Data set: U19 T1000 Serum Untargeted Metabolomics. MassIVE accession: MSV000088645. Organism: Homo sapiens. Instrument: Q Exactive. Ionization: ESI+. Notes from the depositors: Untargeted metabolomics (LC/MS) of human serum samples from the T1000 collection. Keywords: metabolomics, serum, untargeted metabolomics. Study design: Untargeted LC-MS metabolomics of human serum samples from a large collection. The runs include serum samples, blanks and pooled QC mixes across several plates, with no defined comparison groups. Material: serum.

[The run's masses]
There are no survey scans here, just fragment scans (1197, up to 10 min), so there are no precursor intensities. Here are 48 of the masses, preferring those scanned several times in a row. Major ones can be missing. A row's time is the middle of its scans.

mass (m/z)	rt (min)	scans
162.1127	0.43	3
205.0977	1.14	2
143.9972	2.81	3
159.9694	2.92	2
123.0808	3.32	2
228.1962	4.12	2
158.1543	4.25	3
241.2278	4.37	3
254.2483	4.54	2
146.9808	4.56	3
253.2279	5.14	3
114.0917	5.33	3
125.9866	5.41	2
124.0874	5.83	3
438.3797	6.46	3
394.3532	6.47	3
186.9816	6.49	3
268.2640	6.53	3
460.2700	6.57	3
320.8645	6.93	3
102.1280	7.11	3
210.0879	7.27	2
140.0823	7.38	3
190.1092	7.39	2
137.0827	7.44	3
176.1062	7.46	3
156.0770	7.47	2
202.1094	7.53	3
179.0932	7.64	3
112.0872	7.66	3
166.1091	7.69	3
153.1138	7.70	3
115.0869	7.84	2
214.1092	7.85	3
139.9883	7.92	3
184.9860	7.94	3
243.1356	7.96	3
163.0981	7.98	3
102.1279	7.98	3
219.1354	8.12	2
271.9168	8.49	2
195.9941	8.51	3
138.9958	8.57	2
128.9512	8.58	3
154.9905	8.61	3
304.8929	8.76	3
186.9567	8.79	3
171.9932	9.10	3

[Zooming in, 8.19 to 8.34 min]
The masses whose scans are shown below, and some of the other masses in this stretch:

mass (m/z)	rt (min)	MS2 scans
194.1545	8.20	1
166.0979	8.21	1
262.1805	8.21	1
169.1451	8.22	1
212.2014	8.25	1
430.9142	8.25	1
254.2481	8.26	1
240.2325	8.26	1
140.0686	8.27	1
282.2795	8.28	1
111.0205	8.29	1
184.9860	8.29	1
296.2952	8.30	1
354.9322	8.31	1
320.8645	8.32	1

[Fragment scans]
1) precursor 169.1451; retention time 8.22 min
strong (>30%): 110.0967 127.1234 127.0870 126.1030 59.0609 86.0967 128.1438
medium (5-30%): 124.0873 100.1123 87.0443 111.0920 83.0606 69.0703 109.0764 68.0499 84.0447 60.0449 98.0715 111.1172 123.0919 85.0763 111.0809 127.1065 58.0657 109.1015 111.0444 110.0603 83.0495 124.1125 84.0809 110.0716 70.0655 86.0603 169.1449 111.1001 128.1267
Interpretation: Ion formula C8H17N4+; adduct and structure open.
Annotated peaks:
169.1449: C8H17N4+ precursor
127.1234: C7H15N2+
126.1030: C6H12N3+
124.0873: C6H10N3+
123.0919: C7H11N2+
111.0920: C6H11N2+
110.0967: C7H12N+
110.0716: C5H8N3+
109.0764: C6H9N2+
100.1123: C6H14N+
98.0715: C4H8N3+
86.0967: C5H12N+
85.0763: C4H9N2+
84.0809: C5H10N+
83.0606: C4H7N2+
70.0655: C4H8N+
69.0703: C5H9+
68.0499: C4H6N+
59.0609: C2H7N2+
58.0657: C3H8N+

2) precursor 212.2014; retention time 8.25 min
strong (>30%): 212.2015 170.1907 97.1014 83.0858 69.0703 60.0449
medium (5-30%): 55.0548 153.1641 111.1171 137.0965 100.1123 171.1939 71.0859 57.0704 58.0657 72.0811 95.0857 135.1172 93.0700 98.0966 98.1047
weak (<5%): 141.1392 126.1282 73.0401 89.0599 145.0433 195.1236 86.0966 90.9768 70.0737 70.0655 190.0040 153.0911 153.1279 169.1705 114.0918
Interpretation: Likely formula C13H25NO ([M+H]+, ion C13H26NO+).
Possible structures for C13H25NO [M+H]+ (probability):
N-[(E)-undec-2-enyl]acetamide, CCCCCCCCC=CCNC(C)=O: 18%
something else: 82%
Annotated peaks:
212.2015: C13H26NO+ precursor
170.1907: C11H24N+
153.1641: C11H21+
153.1279: C10H17O+
135.1172: C10H15+
126.1282: C8H16N+
111.1171: C8H15+
100.1123: C6H14N+
98.0966: C6H12N+
97.1014: C7H13+
95.0857: C7H11+
93.0700: C7H9+
86.0966: C5H12N+
83.0858: C6H11+
72.0811: C4H10N+
71.0859: C5H11+
70.0655: C4H8N+
69.0703: C5H9+
60.0449: C2H6NO+
58.0657: C3H8N+
57.0704: C4H9+
55.0548: C4H7+

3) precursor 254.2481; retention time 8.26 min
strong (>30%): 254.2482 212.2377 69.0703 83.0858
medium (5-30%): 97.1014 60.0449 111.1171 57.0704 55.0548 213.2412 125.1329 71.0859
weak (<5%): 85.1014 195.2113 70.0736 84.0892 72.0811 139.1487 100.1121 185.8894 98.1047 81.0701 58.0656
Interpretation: Likely formula C16H31NO ([M+H]+, ion C16H32NO+).
Annotated peaks:
254.2482: C16H32NO+ precursor
212.2377: C14H30N+
195.2113: C14H27+
139.1487: C10H19+
125.1329: C9H17+
111.1171: C8H15+
100.1121: C6H14N+
97.1014: C7H13+
85.1014: C6H13+
83.0858: C6H11+
72.0811: C4H10N+
71.0859: C5H11+
69.0703: C5H9+
60.0449: C2H6NO+
57.0704: C4H9+
55.0548: C4H7+

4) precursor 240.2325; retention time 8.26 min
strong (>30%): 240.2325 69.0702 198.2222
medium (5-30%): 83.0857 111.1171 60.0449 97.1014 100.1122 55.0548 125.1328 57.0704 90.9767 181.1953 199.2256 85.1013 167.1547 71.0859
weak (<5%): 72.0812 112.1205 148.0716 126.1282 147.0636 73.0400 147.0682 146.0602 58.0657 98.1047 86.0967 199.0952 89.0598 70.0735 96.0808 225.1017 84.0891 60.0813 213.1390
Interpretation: Ion formula C15H30NO+; adduct and structure open.
Annotated peaks:
240.2325: C15H30NO+ precursor
198.2222: C13H28N+
181.1953: C13H25+
126.1282: C8H16N+
125.1328: C9H17+
111.1171: C8H15+
100.1122: C6H14N+
97.1014: C7H13+
96.0808: C6H10N+
86.0967: C5H12N+
85.1013: C6H13+
83.0857: C6H11+
72.0812: C4H10N+
71.0859: C5H11+
69.0702: C5H9+
60.0449: C2H6NO+
58.0657: C3H8N+
57.0704: C4H9+
55.0548: C4H7+

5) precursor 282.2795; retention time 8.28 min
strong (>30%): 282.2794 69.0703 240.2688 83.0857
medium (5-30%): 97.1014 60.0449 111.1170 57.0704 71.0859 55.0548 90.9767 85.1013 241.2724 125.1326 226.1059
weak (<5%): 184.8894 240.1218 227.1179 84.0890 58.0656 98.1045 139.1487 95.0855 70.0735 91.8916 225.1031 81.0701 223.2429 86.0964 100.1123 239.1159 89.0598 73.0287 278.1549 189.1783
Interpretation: Ion formula C18H36NO+; adduct and structure open.
Possible structures (probability):
N-[(E)-hexadec-2-enyl]acetamide, CCCCCCCCCCCCCC=CCNC(C)=O as [M+H]+: 44%
N-[(2S,3R)-3-hydroxyhexadecan-2-yl]acetamide, CCCCCCCCCCCCCC(O)C(C)NC(C)=O as [M+H-H2O]+: 8%
something else: 48%
Annotated peaks:
282.2794: C18H36NO+ precursor
240.2688: C16H34N+
223.2429: C16H31+
139.1487: C10H19+
125.1326: C9H17+
111.1170: C8H15+
100.1123: C6H14N+
97.1014: C7H13+
95.0855: C7H11+
86.0964: C5H12N+
85.1013: C6H13+
83.0857: C6H11+
81.0701: C6H9+
71.0859: C5H11+
69.0703: C5H9+
60.0449: C2H6NO+
58.0656: C3H8N+
57.0704: C4H9+
55.0548: C4H7+

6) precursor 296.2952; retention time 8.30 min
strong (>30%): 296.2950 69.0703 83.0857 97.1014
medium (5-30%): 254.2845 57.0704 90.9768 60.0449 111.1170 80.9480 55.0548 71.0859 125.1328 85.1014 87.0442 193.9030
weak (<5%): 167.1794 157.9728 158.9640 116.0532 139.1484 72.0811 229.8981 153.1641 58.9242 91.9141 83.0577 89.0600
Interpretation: Ion formula C19H38NO+; adduct and structure open.
Annotated peaks:
296.2950: C19H38NO+ precursor
254.2845: C17H36N+
167.1794: C12H23+
153.1641: C11H21+
139.1484: C10H19+
125.1328: C9H17+
111.1170: C8H15+
97.1014: C7H13+
85.1014: C6H13+
83.0857: C6H11+
72.0811: C4H10N+
71.0859: C5H11+
69.0703: C5H9+
60.0449: C2H6NO+
57.0704: C4H9+
55.0548: C4H7+

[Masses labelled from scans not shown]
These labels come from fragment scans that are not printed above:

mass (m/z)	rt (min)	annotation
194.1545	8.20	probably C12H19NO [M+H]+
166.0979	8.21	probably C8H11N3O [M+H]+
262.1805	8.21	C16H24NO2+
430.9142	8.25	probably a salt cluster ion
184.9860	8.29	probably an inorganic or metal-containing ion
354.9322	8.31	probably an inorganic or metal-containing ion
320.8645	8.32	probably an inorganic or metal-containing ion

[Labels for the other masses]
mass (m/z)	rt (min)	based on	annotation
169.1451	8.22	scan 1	C8H17N4+
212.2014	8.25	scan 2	probably C13H25NO [M+H]+
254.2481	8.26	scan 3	probably C16H31NO [M+H]+
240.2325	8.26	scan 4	C15H30NO+
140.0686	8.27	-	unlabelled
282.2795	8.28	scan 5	C18H36NO+
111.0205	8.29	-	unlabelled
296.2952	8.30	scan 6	C19H38NO+